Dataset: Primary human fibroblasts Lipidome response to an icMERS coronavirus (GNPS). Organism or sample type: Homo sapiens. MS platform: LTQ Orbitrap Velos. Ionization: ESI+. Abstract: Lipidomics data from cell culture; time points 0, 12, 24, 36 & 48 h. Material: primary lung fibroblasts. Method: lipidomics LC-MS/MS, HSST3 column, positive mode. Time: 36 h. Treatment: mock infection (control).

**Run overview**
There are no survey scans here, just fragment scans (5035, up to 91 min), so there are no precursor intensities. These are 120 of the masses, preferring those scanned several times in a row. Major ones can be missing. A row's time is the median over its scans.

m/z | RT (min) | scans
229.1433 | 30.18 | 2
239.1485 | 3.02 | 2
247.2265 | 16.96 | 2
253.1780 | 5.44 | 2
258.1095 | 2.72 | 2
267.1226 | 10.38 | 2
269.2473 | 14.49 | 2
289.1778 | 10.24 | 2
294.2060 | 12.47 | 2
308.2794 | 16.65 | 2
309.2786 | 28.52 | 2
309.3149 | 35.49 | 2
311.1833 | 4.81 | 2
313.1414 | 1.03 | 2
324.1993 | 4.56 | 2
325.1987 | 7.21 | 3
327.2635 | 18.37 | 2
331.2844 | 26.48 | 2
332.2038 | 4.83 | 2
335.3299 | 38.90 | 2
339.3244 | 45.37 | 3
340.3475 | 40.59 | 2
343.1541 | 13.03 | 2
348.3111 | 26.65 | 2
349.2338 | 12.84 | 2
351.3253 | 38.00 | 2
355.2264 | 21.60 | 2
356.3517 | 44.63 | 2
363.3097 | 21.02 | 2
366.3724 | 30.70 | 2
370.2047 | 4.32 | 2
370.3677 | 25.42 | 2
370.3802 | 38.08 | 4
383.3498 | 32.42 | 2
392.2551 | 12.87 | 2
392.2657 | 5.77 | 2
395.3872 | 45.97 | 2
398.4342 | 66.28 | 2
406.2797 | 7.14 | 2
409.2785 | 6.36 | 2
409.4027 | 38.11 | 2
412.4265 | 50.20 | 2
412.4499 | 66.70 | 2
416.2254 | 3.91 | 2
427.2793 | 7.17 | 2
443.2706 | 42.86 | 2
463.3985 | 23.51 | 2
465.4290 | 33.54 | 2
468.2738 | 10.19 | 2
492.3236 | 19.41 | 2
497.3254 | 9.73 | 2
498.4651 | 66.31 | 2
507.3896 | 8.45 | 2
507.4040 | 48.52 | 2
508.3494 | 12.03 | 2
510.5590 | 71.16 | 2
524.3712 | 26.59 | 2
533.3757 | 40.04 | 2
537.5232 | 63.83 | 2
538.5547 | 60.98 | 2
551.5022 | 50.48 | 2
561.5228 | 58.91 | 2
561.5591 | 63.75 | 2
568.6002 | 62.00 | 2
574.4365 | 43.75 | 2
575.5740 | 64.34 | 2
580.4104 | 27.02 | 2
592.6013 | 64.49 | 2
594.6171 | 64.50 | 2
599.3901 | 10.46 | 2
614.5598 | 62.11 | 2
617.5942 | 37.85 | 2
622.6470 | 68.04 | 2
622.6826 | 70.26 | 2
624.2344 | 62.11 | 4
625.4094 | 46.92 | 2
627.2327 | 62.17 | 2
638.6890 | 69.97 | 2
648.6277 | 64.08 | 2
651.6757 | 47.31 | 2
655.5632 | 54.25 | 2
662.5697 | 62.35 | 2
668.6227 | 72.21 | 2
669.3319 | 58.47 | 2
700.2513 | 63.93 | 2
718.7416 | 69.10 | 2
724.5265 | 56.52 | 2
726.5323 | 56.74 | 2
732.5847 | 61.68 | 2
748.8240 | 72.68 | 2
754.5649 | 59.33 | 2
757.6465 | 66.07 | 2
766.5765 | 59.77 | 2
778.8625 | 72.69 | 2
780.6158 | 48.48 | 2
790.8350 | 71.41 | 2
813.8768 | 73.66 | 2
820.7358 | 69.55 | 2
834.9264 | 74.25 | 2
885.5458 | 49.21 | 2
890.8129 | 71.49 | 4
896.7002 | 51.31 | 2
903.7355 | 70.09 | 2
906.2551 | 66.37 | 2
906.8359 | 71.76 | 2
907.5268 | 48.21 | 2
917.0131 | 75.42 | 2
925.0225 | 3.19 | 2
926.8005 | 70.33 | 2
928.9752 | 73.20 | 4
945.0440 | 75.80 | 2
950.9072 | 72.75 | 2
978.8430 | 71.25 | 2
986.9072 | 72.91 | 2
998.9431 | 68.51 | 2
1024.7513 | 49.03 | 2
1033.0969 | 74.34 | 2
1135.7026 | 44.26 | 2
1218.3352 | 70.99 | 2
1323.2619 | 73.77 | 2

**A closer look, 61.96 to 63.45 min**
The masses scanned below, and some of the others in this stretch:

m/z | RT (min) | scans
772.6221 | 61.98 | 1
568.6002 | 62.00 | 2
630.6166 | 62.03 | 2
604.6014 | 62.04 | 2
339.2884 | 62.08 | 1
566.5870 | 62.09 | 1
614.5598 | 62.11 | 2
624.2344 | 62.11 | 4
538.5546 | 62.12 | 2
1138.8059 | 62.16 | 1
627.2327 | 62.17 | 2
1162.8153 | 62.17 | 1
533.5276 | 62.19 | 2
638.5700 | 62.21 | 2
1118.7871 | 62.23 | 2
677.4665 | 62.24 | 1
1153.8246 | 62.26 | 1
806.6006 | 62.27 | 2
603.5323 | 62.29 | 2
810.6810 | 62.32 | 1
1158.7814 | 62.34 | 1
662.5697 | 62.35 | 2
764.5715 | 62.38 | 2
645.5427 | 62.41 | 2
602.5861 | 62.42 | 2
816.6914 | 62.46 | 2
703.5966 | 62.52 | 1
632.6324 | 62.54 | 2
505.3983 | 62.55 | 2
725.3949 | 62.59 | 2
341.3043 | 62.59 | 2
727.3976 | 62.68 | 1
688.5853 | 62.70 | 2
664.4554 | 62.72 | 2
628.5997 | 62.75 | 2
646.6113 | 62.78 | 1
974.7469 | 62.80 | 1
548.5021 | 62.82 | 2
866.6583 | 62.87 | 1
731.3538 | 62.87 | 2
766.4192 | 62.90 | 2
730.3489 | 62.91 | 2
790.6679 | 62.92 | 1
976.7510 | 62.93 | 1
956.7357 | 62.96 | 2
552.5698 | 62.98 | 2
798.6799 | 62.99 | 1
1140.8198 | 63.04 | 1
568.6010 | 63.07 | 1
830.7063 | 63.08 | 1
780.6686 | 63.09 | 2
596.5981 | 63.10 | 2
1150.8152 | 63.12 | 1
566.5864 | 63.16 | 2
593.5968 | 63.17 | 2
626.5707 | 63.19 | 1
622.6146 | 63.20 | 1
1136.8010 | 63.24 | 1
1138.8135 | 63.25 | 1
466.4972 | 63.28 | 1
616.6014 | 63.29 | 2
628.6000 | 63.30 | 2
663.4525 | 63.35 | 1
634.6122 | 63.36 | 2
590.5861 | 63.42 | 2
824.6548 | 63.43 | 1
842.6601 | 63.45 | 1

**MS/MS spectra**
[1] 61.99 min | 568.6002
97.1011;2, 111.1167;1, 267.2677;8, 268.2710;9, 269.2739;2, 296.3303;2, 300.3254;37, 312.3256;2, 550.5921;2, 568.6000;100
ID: Ion formula probably C37H78NO2+. A better scan would help confirm this. Estimated probability 0.76.
Peak formulas, by exact mass:
568.6000 C37H78NO2+ precursor
550.5921 C37H76NO+ (H2O lost)
312.3256 C20H42NO+
300.3254 C19H42NO+
296.3303 C20H42N+
267.2677 C18H35O+
97.1011 C7H13+

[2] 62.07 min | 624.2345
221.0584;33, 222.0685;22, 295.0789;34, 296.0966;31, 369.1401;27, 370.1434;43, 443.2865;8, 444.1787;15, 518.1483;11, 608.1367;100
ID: Reads as siloxane background ion. A better scan would help confirm this. Estimated probability 0.93.

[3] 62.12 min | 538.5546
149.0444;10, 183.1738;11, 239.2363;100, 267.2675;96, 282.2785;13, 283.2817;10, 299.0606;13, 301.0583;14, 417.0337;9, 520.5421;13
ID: Likely formula C35H71NO2 ([M+H]+, ion C35H72NO2+). Estimated probability 0.74.
Peak formulas, by exact mass:
520.5421 C35H70NO+ (H2O lost)
282.2785 C18H36NO+
267.2675 C18H35O+
239.2363 C16H31O+
183.1738 C12H23O+

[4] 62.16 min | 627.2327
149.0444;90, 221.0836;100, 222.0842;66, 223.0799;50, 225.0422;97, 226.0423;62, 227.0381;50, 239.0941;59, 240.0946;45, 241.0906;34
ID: Formula: undetermined. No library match.

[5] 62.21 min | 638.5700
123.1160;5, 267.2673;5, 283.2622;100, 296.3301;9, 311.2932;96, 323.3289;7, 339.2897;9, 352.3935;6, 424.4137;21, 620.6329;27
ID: Composition C39H76NO5+; not identified further. A better scan would help confirm this. Estimated probability 0.96.
Peak formulas, by exact mass:
424.4137 C27H54NO2+
352.3935 C24H50N+
339.2897 C21H39O3+
323.3289 C22H43O+
311.2932 C20H39O2+
296.3301 C20H42N+
283.2622 C18H35O2+
267.2673 C18H35O+
123.1160 C9H15+

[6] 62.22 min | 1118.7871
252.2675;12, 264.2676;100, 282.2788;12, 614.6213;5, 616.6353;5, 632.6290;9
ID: [M+H-H2O]+ of C60H113NO18; a weak lead is CCCCCCCCCCCCCC=CC(O)C(COC1OC(CO)C(OC2OC(CO)C(OC3OC(CO)C(O)C(O)C3O)C(O)C2O)C(O)C1O)NC(=O)CCCCCCCCCCCCCCCCCCCCCCC or something close to it. Estimated probability 0.53.
Chance of each structure for C60H113NO18 [M+H-H2O]+:
0.13 CCCCCCCCCCCCCC=CC(O)C(COC1OC(CO)C(OC2OC(CO)C(OC3OC(CO)C(O)C(O)C3O)C(O)C2O)C(O)C1O)NC(=O)CCCCCCCCCCCCCCCCCCCCCCC
0.07 CCCCCCCCCCCCCC=CC(O)C(COC1OC(CO)C(O)C(OC2OC(CO)C(O)C(O)C2O)C1OC1OC(CO)C(O)C(O)C1O)NC(=O)CCCCCCCCCCCCCCCCCCCCCCC
0.06 CCCCCCCCCCCCCC=CC(O)C(COC1OC(COC2OC(CO)C(OC3OC(CO)C(O)C(O)C3O)C(O)C2O)C(O)C(O)C1O)NC(=O)CCCCCCCCCCCCCCCCCCCCCCC
0.06 iGb3Cer d18:1/24:0, CCCCCCCCCCCCCC=CC(O)C(COC1OC(CO)C(OC2OC(CO)C(O)C(OC3OC(CO)C(O)C(O)C3O)C2O)C(O)C1O)NC(=O)CCCCCCCCCCCCCCCCCCCCCCC
0.68 something else
Peak formulas, by exact mass:
632.6290 C42H82NO2+
616.6353 C42H82NO+
282.2788 C18H36NO+
264.2676 C18H34N+
252.2675 C17H34N+

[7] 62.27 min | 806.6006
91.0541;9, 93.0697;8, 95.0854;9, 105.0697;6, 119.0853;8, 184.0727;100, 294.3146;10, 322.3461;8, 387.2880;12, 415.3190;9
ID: Ion formula probably C47H85NO7P+. Estimated probability 0.75.
Peak formulas, by exact mass:
415.3190 C27H43O3+
387.2880 C25H39O3+
322.3461 C22H44N+
294.3146 C20H40N+
184.0727 C5H15NO4P+
119.0853 C9H11+
105.0697 C8H9+
95.0854 C7H11+
93.0697 C7H9+
91.0541 C7H7+

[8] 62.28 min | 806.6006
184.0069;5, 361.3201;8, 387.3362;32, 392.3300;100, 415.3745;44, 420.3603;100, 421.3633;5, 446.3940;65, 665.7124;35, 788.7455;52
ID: Ion formula probably C47H85NO7P+. A better scan would help confirm this. Estimated probability 0.73.
Peak formulas, by exact mass:
415.3745 C25H51O4+

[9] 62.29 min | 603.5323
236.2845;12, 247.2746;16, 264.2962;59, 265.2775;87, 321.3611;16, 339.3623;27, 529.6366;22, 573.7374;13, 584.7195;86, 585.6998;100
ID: Composition C39H71O4+; not identified further. A better scan would help confirm this. Some main peaks are unassigned, so the spectrum may be mixed.

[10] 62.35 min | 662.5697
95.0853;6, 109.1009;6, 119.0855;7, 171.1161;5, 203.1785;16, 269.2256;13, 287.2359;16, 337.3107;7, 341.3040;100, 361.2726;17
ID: [M+NH4]+ of DG 18:0_20:4, C41H72O5 (rule-based lipid annotation). Chain lengths come from the fragments; sn-positions and double-bond positions are open.
Peak formulas, by exact mass:
361.2726 C23H37O3+
341.3040 C21H41O3+
337.3107 C22H41O2+
287.2359 C20H31O+
269.2256 C20H29+
203.1785 C15H23+
171.1161 C13H15+
119.0855 C9H11+
109.1009 C8H13+
95.0853 C7H11+

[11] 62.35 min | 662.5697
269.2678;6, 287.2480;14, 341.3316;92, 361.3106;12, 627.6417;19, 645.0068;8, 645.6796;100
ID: Composition C41H76NO5+; not identified further. A better scan would help confirm this. Some main peaks are unassigned, so the spectrum may be mixed.

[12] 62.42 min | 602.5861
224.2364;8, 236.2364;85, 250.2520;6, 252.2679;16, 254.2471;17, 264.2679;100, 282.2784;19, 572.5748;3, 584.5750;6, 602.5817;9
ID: Level 3: Cer 40:2;O2 | C40H77NO3 | [M+H-H2O]+.
Peak formulas, by exact mass:
602.5817 C40H76NO2+ precursor
584.5750 C40H74NO+ (H2O lost)
282.2784 C18H36NO+
264.2679 C18H34N+
254.2471 C16H32NO+
252.2679 C17H34N+
250.2520 C17H32N+
236.2364 C16H30N+
224.2364 C15H30N+

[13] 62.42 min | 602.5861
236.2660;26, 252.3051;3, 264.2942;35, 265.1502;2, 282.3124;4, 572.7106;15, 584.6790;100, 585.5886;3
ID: Composition C40H76NO2+; not identified further. A better scan would help confirm this. Some main peaks are unassigned, so the spectrum may be mixed.

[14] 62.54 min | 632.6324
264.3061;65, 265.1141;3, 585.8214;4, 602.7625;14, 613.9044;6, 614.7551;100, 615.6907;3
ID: Composition C42H82NO2+; not identified further. A better scan would help confirm this. Some main peaks are unassigned, so the spectrum may be mixed.

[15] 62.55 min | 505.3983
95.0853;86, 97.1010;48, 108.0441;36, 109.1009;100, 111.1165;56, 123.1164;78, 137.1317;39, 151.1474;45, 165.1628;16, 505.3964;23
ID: Tentative formulas, best first: C30H53N2O4+ 0.66. The first would be C30H52N2O4 as [M+H]+. If C30H53N2O4+: assigned ions: 165.1628 C12H21+, 151.1474 C11H19+, 137.1317 C10H17+, 123.1164 C9H15+, 111.1165 C8H15+, 109.1009 C8H13+, 108.0441 C6H6NO+, 97.1010 C7H13+, 95.0853 C7H11+. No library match.

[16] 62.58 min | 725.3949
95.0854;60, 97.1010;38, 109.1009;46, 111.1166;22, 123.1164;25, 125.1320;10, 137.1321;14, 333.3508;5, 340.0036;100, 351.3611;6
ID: By mass alone: 137.1321 C10H17+, 125.1320 C9H17+, 123.1164 C9H15+, 111.1166 C8H15+, 109.1009 C8H13+, 97.1010 C7H13+, 95.0854 C7H11+. Formula: undetermined. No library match.

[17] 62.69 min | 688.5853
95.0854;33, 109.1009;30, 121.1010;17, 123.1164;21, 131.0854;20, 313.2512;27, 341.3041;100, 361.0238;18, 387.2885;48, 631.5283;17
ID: diacylglycerol; DG 18:0_22:5; C43H74O5; [M+NH4]+.
Peak formulas, by exact mass:
631.5283 C40H71O5+ (C3H7N lost)
387.2885 C25H39O3+
341.3041 C21H41O3+
313.2512 C22H33O+
131.0854 C10H11+
123.1164 C9H15+
121.1010 C9H13+
109.1009 C8H13+
95.0854 C7H11+

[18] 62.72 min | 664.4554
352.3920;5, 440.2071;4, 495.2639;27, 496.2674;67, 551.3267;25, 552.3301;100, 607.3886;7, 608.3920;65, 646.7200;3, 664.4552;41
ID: Ion formula probably C42H64O4P+. What was isolated is the M+1 isotope of that ion.

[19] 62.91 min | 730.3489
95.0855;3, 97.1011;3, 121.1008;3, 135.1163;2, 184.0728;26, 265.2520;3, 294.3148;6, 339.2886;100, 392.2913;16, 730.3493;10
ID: Tentative formulas, best first: C31H56NO18+ 0.22. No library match.

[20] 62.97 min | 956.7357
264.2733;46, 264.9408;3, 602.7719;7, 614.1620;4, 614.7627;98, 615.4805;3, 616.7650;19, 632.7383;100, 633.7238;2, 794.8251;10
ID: Composition C54H102NO12+; not identified further. A better scan would help confirm this.

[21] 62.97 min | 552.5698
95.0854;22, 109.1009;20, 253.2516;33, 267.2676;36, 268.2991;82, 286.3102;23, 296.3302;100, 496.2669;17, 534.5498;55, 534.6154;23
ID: Likely formula C36H73NO2 ([M+H]+, ion C36H74NO2+). Estimated probability 0.74.
Chance of each structure for C36H73NO2 [M+H]+:
0.06 N-(1-hydroxyoctadecan-2-yl)octadecanamide, CCCCCCCCCCCCCCCCCC(=O)NC(CO)CCCCCCCCCCCCCCCC
0.05 N-hydroxy-N-octadecyloctadecanamide, CCCCCCCCCCCCCCCCCCN(O)C(=O)CCCCCCCCCCCCCCCCC
0.89 something else
Peak formulas, by exact mass:
296.3302 C20H42N+
286.3102 C18H40NO+
268.2991 C18H38N+
267.2676 C18H35O+
253.2516 C17H33O+
109.1009 C8H13+
95.0854 C7H11+

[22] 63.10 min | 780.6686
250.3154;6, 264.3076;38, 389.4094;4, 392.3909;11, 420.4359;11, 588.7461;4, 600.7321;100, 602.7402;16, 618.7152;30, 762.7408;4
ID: Composition C47H90NO7+; not identified further. A better scan would help confirm this. Some main peaks are unassigned, so the spectrum may be mixed.

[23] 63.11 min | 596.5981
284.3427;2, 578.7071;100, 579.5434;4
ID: Ion formula probably C38H78NO3+. Some main peaks are unassigned, so the spectrum may be mixed.

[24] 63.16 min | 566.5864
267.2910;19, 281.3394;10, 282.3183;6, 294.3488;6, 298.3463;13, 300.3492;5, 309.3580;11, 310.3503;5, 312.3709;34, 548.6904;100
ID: Composition C37H76NO2+; not identified further. A better scan would help confirm this.

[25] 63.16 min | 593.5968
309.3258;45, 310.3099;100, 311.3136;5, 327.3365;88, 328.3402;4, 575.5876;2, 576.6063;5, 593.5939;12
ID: [M+H]+ of C38H76N2O2; a weak lead is CCCCCCCCCCCCCCCCCC(=O)NCCNC(=O)CCCCCCCCCCCCCCCCC or something close to it. Estimated probability 0.52. Class: Fatty Acyls.
Chance of each structure for C38H76N2O2 [M+H]+:
0.44 CCCCCCCCCCCCCCCCCC(=O)NCCNC(=O)CCCCCCCCCCCCCCCCC
0.56 something else
Peak formulas, by exact mass:
593.5939 C38H77N2O2+ precursor
327.3365 C20H43N2O+
310.3099 C20H40NO+
309.3258 C20H41N2+

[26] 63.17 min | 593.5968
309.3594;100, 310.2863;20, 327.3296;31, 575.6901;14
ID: Composition C38H77N2O2+; not identified further. A better scan would help confirm this. Some main peaks are unassigned, so the spectrum may be mixed.

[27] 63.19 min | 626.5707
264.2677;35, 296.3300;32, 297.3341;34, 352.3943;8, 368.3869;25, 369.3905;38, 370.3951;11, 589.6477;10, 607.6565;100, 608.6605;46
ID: Ion formula probably C38H76NO5+.

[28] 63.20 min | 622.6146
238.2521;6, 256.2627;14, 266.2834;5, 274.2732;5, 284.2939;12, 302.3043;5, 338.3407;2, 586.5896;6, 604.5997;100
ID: Likely formula C40H79NO3 ([M+H]+, ion C40H80NO3+). Estimated probability 1.00.
Peak formulas, by exact mass:
604.5997 C40H78NO2+ (H2O lost)
586.5896 C40H76NO+ (2 H2O lost)
302.3043 C18H40NO2+
284.2939 C18H38NO+
274.2732 C16H36NO2+
266.2834 C18H36N+
256.2627 C16H34NO+
238.2521 C16H32N+

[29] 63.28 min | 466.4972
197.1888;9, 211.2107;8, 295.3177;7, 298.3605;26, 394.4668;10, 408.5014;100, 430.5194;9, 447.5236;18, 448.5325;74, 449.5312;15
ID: Ion formula probably C31H64NO+. A better scan would help confirm this.

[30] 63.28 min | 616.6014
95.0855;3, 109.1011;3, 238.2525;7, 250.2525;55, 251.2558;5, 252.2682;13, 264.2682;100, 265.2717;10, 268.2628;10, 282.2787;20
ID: Cer 41:2;O2, C41H79NO3, [M+H-H2O]+; ceramide by its class-specific fragments.
Peak formulas, by exact mass:
282.2787 C18H36NO+
268.2628 C17H34NO+
264.2682 C18H34N+
252.2682 C17H34N+
250.2525 C17H32N+
238.2525 C16H32N+

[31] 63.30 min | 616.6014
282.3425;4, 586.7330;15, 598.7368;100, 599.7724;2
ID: Composition C41H78NO2+; not identified further. A better scan would help confirm this. Some main peaks are unassigned, so the spectrum may be mixed.

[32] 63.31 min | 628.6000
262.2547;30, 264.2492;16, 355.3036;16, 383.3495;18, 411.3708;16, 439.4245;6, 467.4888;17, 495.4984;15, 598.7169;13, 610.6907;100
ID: Composition C42H78NO2+; not identified further. A better scan would help confirm this. Some main peaks are unassigned, so the spectrum may be mixed.

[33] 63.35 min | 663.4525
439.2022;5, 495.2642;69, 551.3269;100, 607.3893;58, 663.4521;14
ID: Likely Tris(2,4-di-tert-butylphenyl)phosphate, CC(C)(C)c1ccc(OP(=O)(Oc2ccc(C(C)(C)C)cc2C(C)(C)C)Oc2ccc(C(C)(C)C)cc2C(C)(C)C)c(C(C)(C)C)c1 or a close isomer (C42H63O4P, [M+H]+). Estimated probability 0.75.
Chance of each structure for C42H63O4P [M+H]+:
0.40 Tris(2,4-di-tert-butylphenyl)phosphate, CC(C)(C)c1ccc(OP(=O)(Oc2ccc(C(C)(C)C)cc2C(C)(C)C)Oc2ccc(C(C)(C)C)cc2C(C)(C)C)c(C(C)(C)C)c1
0.04 tris(3,5-ditert-butylphenyl) phosphate, CC(C)(C)c1cc(OP(=O)(Oc2cc(C(C)(C)C)cc(C(C)(C)C)c2)Oc2cc(C(C)(C)C)cc(C(C)(C)C)c2)cc(C(C)(C)C)c1
0.56 something else
Peak formulas, by exact mass:
663.4521 C42H64O4P+ precursor
607.3893 C38H56O4P+ (C4H8 lost)
551.3269 C34H48O4P+
495.2642 C30H40O4P+
439.2022 C26H32O4P+

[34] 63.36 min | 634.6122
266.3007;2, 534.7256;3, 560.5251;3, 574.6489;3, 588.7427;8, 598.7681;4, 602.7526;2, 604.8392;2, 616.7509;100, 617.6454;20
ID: Appears at about the same time as scan 30, and together they fit one molecule, C41H79NO3, as [M+H-H2O]+ there and [M+H]+ here. The ion is then C41H80NO3+.

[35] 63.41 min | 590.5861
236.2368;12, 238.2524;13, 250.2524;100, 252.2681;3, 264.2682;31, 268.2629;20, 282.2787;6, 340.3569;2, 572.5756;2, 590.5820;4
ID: Lipid: Cer 39:1;O2 (C39H77NO3, [M+H-H2O]+). Sum composition; the individual chains are not resolved.
Peak formulas, by exact mass:
590.5820 C39H76NO2+ precursor
282.2787 C18H36NO+
268.2629 C17H34NO+
264.2682 C18H34N+
250.2524 C17H32N+
238.2524 C16H32N+
236.2368 C16H30N+

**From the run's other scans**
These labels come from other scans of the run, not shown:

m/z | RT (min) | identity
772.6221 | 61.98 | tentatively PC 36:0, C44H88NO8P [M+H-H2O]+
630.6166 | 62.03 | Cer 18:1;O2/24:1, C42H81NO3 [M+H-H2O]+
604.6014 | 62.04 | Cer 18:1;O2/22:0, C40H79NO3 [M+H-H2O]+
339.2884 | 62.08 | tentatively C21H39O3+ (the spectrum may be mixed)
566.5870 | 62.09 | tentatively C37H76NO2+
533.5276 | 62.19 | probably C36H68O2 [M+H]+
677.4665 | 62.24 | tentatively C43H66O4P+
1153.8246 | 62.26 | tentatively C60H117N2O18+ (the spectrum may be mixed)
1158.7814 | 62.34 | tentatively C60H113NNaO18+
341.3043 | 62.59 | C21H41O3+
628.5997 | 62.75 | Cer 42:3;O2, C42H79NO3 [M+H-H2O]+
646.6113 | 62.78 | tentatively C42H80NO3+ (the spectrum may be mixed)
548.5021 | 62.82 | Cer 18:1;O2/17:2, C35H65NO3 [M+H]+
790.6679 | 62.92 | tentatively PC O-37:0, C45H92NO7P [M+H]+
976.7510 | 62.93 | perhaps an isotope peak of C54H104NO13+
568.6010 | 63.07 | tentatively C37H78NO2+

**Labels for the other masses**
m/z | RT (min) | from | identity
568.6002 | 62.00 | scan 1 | tentatively C37H78NO2+
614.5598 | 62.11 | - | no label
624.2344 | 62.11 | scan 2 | probably a siloxane background ion
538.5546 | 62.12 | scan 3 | probably C35H71NO2 [M+H]+
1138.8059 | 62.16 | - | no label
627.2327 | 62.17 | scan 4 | no label
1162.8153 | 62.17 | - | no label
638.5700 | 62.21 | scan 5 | probably C39H76NO5+
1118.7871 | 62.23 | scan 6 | tentatively CCCCCCCCCCCCCC=CC(O)C(COC1OC(CO)C(OC2OC(CO)C(OC3OC(CO)C(O)C(O)C3O)C(O)C2O)C(O)C1O)NC(=O)CCCCCCCCCCCCCCCCCCCCCCC or an isomer, C60H113NO18 [M+H-H2O]+
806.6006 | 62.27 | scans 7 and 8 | tentatively C47H85NO7P+
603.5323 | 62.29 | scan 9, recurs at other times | probably C39H71O4+ (the spectrum may be mixed) (perhaps background, or a peak's tail)
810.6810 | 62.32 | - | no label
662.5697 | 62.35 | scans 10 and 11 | DG 18:0_20:4, C41H72O5 [M+NH4]+
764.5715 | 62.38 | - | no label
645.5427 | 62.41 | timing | probably [M+H]+ of the molecule that gives 662.5697 (DG 18:0_20:4)
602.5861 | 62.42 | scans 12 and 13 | Cer 40:2;O2, C40H77NO3 [M+H-H2O]+
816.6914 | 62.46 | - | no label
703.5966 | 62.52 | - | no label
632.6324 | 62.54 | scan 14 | probably C42H82NO2+ (the spectrum may be mixed)
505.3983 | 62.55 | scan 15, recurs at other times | no label (perhaps background, or a peak's tail)
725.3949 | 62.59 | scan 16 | no label
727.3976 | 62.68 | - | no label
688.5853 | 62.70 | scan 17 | DG 18:0_22:5, C43H74O5 [M+NH4]+
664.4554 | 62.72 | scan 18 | perhaps an isotope peak of C42H64O4P+
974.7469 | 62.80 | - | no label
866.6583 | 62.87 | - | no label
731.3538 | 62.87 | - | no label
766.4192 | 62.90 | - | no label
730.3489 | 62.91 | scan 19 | no label
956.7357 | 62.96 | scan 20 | probably C54H102NO12+
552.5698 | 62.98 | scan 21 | probably C36H73NO2 [M+H]+
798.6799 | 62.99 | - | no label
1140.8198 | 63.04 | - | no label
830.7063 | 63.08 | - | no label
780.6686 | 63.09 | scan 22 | probably C47H90NO7+ (the spectrum may be mixed)
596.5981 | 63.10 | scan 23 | tentatively C38H78NO3+ (the spectrum may be mixed)
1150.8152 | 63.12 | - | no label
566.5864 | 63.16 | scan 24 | probably C37H76NO2+
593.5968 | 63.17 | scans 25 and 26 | tentatively CCCCCCCCCCCCCCCCCC(=O)NCCNC(=O)CCCCCCCCCCCCCCCCC or an isomer, C38H76N2O2 [M+H]+, usually a lab contaminant
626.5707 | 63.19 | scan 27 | tentatively C38H76NO5+
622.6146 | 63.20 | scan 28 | probably C40H79NO3 [M+H]+
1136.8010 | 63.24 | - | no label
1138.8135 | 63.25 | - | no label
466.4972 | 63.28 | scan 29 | tentatively C31H64NO+
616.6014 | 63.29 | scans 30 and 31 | Cer 41:2;O2, C41H79NO3 [M+H-H2O]+
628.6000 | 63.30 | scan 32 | probably C42H78NO2+ (the spectrum may be mixed)
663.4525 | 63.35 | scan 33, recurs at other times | likely Tris(2,4-di-tert-butylphenyl)phosphate or an isomer, C42H63O4P [M+H]+, usually a lab contaminant (perhaps background, or a peak's tail)
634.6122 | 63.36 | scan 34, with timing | probably [M+H]+ of the molecule that gives 616.6014 (Cer 41:2;O2)
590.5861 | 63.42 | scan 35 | Cer 39:1;O2, C39H77NO3 [M+H-H2O]+
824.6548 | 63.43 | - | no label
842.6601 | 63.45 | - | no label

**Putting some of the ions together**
- At 62.35 min, 2 masses probably come from one molecule, DG 18:0_20:4 (C41H72O5): 662.5697 [M+NH4]+ and 645.5427 [M+H]+.
- At 63.29 min, 2 masses probably come from one molecule, Cer 41:2;O2 (C41H79NO3): 616.6014 [M+H-H2O]+ and 634.6122 [M+H]+.